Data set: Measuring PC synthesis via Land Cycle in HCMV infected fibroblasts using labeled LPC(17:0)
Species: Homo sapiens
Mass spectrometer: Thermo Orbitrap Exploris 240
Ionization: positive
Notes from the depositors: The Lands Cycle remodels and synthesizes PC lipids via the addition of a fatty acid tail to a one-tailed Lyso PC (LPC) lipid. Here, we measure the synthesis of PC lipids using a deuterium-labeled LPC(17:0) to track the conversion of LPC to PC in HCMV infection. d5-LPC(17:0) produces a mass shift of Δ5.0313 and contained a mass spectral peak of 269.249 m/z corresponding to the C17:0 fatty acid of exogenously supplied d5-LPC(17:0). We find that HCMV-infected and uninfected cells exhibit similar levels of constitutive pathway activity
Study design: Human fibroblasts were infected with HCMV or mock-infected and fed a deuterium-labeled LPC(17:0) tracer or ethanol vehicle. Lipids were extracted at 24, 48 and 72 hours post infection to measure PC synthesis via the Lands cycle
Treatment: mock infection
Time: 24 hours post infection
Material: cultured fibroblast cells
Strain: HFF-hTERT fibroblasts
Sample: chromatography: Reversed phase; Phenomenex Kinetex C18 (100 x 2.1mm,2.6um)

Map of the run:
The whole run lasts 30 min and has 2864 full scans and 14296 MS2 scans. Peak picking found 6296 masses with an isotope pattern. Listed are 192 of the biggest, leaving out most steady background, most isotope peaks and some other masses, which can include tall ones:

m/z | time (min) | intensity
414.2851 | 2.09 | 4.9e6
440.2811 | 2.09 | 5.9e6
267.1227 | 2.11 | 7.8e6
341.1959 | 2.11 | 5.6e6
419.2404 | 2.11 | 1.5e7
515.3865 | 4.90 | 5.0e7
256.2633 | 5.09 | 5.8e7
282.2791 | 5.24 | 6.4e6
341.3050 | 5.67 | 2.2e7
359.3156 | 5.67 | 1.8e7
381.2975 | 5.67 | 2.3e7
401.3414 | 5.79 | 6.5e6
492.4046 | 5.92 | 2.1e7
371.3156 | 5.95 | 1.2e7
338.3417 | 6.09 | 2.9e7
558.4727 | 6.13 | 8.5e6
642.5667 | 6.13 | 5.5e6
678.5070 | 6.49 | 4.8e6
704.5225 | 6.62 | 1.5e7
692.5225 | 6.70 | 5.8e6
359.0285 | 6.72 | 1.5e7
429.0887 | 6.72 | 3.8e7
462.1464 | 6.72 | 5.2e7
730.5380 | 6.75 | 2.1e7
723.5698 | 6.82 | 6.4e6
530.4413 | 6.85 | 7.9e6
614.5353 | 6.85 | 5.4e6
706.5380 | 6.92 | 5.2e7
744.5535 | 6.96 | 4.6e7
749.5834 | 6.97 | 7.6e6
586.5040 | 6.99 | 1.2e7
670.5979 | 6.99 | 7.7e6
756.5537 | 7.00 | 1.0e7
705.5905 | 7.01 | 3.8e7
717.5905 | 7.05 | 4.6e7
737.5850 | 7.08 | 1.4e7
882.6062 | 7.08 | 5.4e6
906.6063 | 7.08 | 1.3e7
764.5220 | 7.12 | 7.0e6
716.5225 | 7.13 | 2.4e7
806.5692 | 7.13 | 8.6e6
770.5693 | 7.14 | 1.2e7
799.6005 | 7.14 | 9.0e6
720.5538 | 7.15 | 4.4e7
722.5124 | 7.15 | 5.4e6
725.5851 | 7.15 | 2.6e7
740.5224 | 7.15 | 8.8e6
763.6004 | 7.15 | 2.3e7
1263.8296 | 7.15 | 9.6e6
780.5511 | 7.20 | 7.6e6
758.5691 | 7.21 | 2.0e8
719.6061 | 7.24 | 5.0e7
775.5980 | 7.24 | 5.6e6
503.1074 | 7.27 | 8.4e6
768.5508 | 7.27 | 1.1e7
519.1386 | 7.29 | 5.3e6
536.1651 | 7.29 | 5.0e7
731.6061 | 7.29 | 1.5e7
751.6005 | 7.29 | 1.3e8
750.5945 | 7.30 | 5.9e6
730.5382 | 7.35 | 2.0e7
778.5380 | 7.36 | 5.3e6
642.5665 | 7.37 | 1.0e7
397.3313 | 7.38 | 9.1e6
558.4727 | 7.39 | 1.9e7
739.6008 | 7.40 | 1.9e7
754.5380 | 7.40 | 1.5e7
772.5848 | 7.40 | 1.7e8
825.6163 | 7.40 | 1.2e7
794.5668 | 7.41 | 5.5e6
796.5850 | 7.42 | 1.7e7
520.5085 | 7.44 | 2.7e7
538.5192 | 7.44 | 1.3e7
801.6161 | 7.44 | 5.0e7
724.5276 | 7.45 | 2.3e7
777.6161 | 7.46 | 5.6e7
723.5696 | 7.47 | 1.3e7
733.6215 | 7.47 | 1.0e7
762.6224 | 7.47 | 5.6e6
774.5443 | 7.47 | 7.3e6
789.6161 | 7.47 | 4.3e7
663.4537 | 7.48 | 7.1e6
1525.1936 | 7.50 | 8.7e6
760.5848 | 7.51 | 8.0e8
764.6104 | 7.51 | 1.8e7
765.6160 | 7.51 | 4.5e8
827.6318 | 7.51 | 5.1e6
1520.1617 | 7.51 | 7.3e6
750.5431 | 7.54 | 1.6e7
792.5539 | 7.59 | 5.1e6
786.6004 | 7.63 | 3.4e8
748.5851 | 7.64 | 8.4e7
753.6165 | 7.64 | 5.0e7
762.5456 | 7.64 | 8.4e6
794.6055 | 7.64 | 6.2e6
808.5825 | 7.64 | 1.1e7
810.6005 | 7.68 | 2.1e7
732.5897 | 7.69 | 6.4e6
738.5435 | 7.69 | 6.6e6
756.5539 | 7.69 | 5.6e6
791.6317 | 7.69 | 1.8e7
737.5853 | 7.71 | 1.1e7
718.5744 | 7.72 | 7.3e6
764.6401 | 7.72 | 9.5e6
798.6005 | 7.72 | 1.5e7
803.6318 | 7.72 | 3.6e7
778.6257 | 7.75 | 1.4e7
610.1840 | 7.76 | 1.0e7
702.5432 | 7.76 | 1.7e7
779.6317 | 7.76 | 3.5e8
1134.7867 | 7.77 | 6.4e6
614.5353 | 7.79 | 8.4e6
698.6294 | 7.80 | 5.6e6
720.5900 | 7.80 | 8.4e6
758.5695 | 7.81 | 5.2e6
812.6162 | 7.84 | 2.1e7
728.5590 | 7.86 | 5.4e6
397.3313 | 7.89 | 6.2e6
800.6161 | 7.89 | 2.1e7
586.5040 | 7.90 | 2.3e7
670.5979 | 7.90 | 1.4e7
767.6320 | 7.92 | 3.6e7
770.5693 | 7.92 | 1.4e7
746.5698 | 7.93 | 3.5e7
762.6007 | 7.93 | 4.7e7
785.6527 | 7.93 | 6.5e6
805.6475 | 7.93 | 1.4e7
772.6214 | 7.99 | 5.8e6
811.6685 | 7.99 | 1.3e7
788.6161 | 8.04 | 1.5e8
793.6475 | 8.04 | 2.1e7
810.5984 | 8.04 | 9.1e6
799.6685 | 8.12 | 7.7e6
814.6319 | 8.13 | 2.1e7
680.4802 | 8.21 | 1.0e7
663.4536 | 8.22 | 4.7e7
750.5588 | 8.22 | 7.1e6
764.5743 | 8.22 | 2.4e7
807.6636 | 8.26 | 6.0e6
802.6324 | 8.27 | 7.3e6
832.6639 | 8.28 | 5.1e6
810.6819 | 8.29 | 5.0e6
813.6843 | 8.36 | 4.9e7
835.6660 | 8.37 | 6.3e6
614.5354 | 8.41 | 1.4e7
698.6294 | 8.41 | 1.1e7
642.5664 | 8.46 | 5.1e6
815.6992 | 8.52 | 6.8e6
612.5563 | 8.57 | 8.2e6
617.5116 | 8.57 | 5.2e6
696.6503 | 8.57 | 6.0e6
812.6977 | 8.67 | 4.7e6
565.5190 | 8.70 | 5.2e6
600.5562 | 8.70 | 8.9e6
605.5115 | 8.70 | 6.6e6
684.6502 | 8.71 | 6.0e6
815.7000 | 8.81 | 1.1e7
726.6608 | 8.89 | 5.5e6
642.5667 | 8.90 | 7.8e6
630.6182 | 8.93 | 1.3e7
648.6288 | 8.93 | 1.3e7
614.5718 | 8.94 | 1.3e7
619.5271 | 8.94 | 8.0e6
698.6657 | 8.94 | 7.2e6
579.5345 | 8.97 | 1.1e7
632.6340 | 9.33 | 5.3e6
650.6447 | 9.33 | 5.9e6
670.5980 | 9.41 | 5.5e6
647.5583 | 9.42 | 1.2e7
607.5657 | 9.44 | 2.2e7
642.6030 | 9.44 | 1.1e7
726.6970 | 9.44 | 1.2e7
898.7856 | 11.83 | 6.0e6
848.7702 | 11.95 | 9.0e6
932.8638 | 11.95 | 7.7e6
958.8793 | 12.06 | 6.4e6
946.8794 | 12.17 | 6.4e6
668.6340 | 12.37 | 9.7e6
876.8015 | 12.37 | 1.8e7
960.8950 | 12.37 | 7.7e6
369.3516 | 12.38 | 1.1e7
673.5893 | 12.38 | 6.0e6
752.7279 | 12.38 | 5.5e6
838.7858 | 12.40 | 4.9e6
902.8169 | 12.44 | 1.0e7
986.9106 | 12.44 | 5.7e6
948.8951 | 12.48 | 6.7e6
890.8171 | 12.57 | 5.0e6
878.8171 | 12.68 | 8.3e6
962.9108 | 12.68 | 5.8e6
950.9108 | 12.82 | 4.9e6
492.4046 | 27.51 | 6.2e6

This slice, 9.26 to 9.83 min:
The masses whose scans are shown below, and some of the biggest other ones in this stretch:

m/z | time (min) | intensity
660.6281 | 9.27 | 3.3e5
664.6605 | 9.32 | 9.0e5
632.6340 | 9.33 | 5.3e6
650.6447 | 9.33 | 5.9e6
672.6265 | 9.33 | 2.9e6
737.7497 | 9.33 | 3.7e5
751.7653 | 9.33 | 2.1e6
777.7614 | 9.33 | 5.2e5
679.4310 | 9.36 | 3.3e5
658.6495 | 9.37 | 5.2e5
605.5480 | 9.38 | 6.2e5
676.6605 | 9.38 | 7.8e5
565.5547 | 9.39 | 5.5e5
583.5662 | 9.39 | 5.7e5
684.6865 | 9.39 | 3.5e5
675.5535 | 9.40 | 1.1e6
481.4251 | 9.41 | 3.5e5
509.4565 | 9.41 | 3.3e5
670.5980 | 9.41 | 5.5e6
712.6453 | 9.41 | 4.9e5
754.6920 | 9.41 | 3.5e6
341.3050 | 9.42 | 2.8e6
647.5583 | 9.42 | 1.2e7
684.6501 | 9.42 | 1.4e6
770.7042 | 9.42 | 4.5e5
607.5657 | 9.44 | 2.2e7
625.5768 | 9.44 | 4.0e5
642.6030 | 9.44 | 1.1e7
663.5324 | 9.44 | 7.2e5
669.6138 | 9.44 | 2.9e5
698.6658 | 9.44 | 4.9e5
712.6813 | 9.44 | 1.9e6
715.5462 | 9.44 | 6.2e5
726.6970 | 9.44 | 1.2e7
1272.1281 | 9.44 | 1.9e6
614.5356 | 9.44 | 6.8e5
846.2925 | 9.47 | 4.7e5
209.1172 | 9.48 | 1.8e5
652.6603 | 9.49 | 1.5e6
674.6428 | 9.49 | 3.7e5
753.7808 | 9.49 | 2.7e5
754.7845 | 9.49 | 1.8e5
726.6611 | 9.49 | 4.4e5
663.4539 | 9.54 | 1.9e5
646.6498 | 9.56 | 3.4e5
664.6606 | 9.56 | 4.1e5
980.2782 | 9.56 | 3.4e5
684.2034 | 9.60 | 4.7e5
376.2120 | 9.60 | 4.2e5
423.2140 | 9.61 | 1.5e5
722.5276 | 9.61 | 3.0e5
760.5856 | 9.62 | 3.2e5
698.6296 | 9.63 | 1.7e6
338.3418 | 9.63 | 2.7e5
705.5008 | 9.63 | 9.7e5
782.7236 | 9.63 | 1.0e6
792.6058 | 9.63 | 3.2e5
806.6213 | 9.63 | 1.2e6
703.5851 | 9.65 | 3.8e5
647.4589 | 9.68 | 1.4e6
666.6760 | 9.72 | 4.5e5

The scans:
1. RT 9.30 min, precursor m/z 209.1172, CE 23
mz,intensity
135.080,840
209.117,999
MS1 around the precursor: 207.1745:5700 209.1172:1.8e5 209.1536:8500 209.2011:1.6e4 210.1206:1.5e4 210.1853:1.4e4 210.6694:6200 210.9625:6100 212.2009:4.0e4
The ion is C12H17O3+.
Peak formulas, by exact mass: 135.080: C9H11O+ (C3H6O2 lost); 209.117: C12H17O3+ precursor

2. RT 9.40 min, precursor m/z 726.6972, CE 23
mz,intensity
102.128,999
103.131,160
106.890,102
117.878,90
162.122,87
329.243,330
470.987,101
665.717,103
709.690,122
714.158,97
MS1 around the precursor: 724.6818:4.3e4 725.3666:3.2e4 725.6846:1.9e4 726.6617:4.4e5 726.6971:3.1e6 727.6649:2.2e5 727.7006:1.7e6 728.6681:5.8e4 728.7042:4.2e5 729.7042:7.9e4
A weak lead: Cer 45:0;O4, C45H91NO5, [M+H]+. This scan alone may not settle the call.
Peak formulas, by exact mass: 102.128: C6H16N+

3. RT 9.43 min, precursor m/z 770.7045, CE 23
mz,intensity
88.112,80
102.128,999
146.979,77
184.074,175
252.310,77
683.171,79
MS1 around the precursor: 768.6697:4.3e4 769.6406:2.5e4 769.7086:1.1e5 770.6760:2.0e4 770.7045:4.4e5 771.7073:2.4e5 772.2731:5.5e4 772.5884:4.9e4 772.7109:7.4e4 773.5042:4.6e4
Unassigned.

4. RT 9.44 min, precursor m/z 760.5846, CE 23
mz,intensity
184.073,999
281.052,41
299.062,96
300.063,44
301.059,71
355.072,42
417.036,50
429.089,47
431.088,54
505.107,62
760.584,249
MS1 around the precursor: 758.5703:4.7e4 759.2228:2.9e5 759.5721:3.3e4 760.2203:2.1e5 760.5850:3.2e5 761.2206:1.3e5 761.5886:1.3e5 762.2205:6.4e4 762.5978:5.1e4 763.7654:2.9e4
Likely formula C42H82NO8P ([M+H]+, ion C42H83NO8P+). Class: Glycerophospholipids.
Peak formulas, by exact mass: 184.073: C5H15NO4P+; 760.584: C42H83NO8P+ precursor

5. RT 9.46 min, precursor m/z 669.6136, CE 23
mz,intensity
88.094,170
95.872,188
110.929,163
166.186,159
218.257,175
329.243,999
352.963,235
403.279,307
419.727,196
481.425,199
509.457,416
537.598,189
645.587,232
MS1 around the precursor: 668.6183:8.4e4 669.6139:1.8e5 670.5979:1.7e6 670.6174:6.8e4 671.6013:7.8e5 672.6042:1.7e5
Ion formula probably C43H82NaO3+. Another ion of the same compound would help confirm this. Some main peaks are unassigned, so the spectrum may be mixed.

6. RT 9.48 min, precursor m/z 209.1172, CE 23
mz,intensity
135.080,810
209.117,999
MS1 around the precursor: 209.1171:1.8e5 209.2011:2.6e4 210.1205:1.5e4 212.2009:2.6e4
The ion is C12H17O3+.
Peak formulas, by exact mass: 135.080: C9H11O+ (C3H6O2 lost); 209.117: C12H17O3+ precursor

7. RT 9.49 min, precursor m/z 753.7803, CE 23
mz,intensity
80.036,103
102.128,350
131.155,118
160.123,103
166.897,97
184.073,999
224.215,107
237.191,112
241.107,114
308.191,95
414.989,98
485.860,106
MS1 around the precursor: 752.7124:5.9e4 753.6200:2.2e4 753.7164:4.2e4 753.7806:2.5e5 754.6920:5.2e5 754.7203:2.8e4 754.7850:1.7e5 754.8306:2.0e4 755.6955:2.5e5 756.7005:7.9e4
Unassigned.

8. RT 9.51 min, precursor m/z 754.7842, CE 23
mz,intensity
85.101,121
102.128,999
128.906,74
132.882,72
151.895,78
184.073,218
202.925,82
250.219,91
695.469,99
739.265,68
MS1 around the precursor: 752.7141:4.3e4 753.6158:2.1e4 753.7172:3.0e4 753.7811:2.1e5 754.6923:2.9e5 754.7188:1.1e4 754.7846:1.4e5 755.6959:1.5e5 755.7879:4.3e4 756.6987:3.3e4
Unassigned. The spectrum may be mixed.

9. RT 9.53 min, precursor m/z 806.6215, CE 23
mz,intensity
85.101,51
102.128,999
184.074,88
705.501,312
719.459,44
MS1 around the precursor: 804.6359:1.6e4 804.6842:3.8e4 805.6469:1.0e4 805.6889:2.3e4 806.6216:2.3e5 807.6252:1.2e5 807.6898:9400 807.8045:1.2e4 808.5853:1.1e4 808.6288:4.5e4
No annotation.

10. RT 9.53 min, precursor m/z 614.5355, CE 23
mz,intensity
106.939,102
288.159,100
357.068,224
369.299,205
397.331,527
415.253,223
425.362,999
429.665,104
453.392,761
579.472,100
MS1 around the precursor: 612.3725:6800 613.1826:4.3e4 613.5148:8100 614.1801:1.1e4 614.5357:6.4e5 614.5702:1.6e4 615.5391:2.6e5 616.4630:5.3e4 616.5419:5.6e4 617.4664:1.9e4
Likely formula C36H68O6 ([M+NH4]+, ion C36H72NO6+). Class: Glycerolipids.
Peak formulas, by exact mass: 369.299: C22H41O4+; 397.331: C24H45O4+; 425.362: C26H49O4+ (C10H23NO2 lost)

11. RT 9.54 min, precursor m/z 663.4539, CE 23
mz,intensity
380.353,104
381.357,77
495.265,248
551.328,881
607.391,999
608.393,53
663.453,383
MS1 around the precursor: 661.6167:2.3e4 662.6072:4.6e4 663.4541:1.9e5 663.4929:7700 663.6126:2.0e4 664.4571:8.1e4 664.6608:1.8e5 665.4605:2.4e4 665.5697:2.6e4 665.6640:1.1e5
Likely Tris(2,4-di-tert-butylphenyl)phosphate, CC(C)(C)c1ccc(OP(=O)(Oc2ccc(C(C)(C)C)cc2C(C)(C)C)Oc2ccc(C(C)(C)C)cc2C(C)(C)C)c(C(C)(C)C)c1 (C42H63O4P, [M+H]+). Class: Organic phosphoric acids and derivatives.
Peak formulas, by exact mass: 495.265: C30H40O4P+ (C12H24 lost); 551.328: C34H48O4P+ (C8H16 lost); 607.391: C38H56O4P+ (C4H8 lost); 663.453: C42H64O4P+ precursor
Chance of each structure for C42H63O4P [M+H]+: Tris(2,4-di-tert-butylphenyl)phosphate, CC(C)(C)c1ccc(OP(=O)(Oc2ccc(C(C)(C)C)cc2C(C)(C)C)Oc2ccc(C(C)(C)C)cc2C(C)(C)C)c(C(C)(C)C)c1 (0.78); none of these (0.22)

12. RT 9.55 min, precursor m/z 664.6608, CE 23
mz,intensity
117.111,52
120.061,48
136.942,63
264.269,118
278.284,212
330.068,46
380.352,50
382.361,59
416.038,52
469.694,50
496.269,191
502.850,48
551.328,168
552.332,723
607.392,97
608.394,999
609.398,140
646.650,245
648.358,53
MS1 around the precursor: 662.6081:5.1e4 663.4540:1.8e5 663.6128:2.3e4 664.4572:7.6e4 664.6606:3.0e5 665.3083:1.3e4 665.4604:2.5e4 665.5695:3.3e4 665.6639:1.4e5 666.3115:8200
The ion is C43H86NO3+. Some main peaks are unassigned, so the spectrum may be mixed.

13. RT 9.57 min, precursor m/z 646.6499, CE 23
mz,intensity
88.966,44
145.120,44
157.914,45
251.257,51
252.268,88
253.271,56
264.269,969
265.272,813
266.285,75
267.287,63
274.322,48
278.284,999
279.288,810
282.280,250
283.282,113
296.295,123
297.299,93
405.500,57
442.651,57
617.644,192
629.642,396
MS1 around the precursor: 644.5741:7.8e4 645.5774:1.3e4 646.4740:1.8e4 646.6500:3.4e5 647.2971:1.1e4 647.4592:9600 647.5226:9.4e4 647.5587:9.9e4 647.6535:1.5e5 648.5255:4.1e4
Appears at about the same time as scan 12, whose fragments include this mass, so it may be a piece broken off in the ion source. Going by this scan only: Ion formula probably C43H84NO2+. Class: Sphingolipids.
Peak formulas, by exact mass: 252.268: C17H34N+; 264.269: C18H34N+; 266.285: C18H36N+; 278.284: C19H36N+; 282.280: C18H36NO+; 296.295: C19H38NO+

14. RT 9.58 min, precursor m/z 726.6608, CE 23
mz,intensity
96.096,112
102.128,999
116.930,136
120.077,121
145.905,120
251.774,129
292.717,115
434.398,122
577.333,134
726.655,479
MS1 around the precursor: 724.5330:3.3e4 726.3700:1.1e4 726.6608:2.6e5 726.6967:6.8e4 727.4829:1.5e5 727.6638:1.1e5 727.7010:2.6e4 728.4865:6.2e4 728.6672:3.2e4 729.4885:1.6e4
Ion formula probably C44H88NO6+. This scan alone may not settle the call.

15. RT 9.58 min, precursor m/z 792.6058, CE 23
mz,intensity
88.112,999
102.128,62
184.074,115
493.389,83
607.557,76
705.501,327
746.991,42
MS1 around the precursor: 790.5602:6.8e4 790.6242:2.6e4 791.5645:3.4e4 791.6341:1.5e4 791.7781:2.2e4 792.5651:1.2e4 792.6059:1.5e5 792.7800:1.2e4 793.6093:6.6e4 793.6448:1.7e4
Not annotated.

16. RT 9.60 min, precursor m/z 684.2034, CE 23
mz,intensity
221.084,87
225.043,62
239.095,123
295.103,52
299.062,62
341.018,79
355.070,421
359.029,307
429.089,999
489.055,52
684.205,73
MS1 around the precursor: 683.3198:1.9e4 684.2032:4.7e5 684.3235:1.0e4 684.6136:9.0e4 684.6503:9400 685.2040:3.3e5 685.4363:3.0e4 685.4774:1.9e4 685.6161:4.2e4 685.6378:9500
Likely siloxane background ion.

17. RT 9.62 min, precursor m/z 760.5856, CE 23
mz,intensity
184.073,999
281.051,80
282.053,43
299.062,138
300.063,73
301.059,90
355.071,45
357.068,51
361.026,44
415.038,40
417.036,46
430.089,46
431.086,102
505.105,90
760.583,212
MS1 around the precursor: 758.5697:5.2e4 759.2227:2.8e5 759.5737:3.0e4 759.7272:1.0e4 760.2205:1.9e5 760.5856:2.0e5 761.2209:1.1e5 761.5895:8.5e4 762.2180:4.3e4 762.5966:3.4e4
Likely formula C42H82NO8P ([M+H]+, ion C42H83NO8P+). Class: Glycerophospholipids.
Peak formulas, by exact mass: 184.073: C5H15NO4P+; 760.583: C42H83NO8P+ precursor

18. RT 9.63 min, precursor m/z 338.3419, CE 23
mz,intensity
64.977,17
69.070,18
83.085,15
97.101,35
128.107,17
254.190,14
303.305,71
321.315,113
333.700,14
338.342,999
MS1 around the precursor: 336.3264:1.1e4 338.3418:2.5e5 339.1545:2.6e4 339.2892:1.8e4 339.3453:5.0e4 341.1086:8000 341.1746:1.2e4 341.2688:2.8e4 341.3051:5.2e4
A weak lead: FA 22:1 amide, C22H43NO, [M+H]+.
Peak formulas, by exact mass: 69.070: C5H9+; 83.085: C6H11+; 97.101: C7H13+; 128.107: C7H14NO+; 303.305: C22H39+ (H2O + NH3 lost); 321.315: C22H41O+ (NH3 lost); 338.342: C22H44NO+ precursor

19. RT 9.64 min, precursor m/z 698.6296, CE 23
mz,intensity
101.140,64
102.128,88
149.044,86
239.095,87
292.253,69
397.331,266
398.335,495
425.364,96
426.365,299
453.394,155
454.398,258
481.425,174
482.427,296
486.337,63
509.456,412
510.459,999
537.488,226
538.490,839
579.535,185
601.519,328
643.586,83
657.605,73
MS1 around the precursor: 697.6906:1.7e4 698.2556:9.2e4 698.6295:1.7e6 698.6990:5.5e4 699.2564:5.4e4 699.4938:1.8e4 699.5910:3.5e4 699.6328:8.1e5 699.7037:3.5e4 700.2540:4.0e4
The ion is C42H84NO6+.

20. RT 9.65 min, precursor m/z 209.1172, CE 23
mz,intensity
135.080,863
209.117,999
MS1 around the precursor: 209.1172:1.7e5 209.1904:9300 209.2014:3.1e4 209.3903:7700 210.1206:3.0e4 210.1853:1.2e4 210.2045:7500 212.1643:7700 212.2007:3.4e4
The ion is C12H17O3+.
Peak formulas, by exact mass: 135.080: C9H11O+ (C3H6O2 lost); 209.117: C12H17O3+ precursor

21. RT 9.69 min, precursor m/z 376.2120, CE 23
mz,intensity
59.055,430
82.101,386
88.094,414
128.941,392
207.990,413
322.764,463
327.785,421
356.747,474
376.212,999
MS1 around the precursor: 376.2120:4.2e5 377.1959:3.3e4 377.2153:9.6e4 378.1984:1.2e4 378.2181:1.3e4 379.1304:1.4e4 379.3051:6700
Ion formula probably C21H30NO5+. This scan alone may not settle the call. Some main peaks are unassigned, so the spectrum may be mixed.

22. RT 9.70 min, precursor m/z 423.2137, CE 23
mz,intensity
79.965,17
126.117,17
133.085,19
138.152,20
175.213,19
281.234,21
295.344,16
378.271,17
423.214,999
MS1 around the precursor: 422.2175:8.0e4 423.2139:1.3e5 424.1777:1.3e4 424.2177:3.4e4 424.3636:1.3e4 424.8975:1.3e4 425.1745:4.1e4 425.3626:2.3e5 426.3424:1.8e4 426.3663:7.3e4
Ion formula probably C24H32NaO5+. Another ion of the same compound would help confirm this.

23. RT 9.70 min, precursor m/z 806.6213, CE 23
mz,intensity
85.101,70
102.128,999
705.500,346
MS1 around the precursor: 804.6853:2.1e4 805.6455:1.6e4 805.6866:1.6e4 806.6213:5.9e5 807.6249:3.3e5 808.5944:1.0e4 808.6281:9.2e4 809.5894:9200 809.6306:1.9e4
No annotation.

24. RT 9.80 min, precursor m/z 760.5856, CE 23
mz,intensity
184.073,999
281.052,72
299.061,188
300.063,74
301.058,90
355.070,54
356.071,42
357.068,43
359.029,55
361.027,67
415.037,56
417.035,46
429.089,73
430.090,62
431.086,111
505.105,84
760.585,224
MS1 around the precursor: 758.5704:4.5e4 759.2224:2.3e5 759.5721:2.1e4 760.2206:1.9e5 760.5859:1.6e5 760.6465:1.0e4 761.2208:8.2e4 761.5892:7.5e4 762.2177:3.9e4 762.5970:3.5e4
Likely formula C42H82NO8P ([M+H]+, ion C42H83NO8P+). Class: Glycerophospholipids.
Peak formulas, by exact mass: 184.073: C5H15NO4P+; 760.585: C42H83NO8P+ precursor

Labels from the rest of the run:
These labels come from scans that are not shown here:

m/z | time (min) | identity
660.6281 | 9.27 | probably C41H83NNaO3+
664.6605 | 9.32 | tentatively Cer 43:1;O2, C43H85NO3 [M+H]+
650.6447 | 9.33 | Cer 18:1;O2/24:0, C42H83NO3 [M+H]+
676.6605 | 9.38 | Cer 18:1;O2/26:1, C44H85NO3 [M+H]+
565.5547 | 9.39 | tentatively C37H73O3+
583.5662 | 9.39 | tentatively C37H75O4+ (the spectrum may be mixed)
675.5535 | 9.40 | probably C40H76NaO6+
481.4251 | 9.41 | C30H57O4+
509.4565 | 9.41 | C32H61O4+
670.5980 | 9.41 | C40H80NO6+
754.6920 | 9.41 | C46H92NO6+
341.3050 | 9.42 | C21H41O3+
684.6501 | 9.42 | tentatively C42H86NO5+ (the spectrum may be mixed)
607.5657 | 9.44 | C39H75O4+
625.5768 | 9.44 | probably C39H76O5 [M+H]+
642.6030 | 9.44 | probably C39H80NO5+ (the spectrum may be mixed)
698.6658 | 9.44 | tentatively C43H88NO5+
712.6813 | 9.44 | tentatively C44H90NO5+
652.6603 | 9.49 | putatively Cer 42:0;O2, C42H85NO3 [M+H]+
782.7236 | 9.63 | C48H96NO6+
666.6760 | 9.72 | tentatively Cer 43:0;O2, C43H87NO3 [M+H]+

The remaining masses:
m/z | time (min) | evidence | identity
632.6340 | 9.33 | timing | probably [M+H-H2O]+ of the molecule that gives 650.6447 (Cer 18:1;O2/24:0)
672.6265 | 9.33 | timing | probably [M+Na]+ of the molecule that gives 650.6447 (Cer 18:1;O2/24:0)
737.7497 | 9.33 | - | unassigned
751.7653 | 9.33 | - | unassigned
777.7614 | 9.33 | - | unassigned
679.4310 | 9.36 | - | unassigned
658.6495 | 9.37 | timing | probably [M+H-H2O]+ of the molecule that gives 676.6605 (Cer 18:1;O2/26:1)
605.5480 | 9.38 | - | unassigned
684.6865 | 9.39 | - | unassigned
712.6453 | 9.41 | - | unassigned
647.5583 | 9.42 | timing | probably [M+Na]+ of the molecule that gives 625.5768 (C39H76O5)
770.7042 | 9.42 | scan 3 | unassigned
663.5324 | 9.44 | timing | probably [M+K]+ of the molecule that gives 625.5768 (C39H76O5)
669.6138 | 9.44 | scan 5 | tentatively C43H82NaO3+ (the spectrum may be mixed)
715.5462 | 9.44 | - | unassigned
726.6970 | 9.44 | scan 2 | tentatively Cer 45:0;O4, C45H91NO5 [M+H]+
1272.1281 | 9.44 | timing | probably [2M+Na]+ of the molecule that gives 625.5768 (C39H76O5)
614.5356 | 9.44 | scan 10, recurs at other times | probably C36H68O6 [M+NH4]+ (perhaps background, or a peak's tail)
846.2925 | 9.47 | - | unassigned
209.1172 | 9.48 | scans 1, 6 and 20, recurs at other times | C12H17O3+ (perhaps background, or a peak's tail)
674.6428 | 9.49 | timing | probably [M+Na]+ of the molecule that gives 652.6603 (putatively Cer 42:0;O2)
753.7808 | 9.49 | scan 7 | unassigned
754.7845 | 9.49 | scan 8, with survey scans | probably an isotope peak of 753.7808
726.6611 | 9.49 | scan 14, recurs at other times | tentatively C44H88NO6+ (perhaps background, or a peak's tail)
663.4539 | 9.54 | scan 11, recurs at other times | likely Tris(2,4-di-tert-butylphenyl)phosphate, C42H63O4P [M+H]+, usually a lab contaminant (perhaps background, or a peak's tail)
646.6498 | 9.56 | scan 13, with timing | C43H84NO2+, probably an in-source fragment of the molecule that gives 664.6606 (C43H86NO3+)
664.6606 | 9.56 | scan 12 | probably C43H86NO3+ (the spectrum may be mixed)
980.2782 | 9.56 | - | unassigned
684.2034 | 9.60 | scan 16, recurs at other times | probably a siloxane background ion (perhaps background, or a peak's tail)
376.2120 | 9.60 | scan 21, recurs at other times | tentatively C21H30NO5+ (the spectrum may be mixed) (perhaps background, or a peak's tail)
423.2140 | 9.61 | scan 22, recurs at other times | tentatively C24H32NaO5+ (perhaps background, or a peak's tail)
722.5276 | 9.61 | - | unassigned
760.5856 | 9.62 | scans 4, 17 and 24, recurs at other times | probably C42H82NO8P [M+H]+ (perhaps background, or a peak's tail)
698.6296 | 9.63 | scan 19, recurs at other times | probably C42H84NO6+ (perhaps background, or a peak's tail)
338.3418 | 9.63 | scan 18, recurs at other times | tentatively FA 22:1 amide, C22H43NO [M+H]+, usually a lab contaminant (perhaps background, or a peak's tail)
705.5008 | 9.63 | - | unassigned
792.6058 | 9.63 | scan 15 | unassigned
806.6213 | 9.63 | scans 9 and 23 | unassigned
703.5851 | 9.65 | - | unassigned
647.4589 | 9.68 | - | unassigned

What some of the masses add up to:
- At 9.33 min, 3 masses probably come from one molecule, Cer 18:1;O2/24:0 (C42H83NO3): 650.6447 [M+H]+, 672.6265 [M+Na]+ and 632.6340 [M+H-H2O]+.
- At 9.38 min, 2 masses probably come from one molecule, Cer 18:1;O2/26:1 (C44H85NO3): 676.6605 [M+H]+ and 658.6495 [M+H-H2O]+.
- At 9.44 min, 4 masses probably come from one molecule, C39H76O5: 625.5768 [M+H]+, 647.5583 [M+Na]+, 663.5324 [M+K]+ and 1272.1281 [2M+Na]+.
- At 9.49 min, 2 masses probably come from one molecule, putatively Cer 42:0;O2 (C42H85NO3): 652.6603 [M+H]+ and 674.6428 [M+Na]+.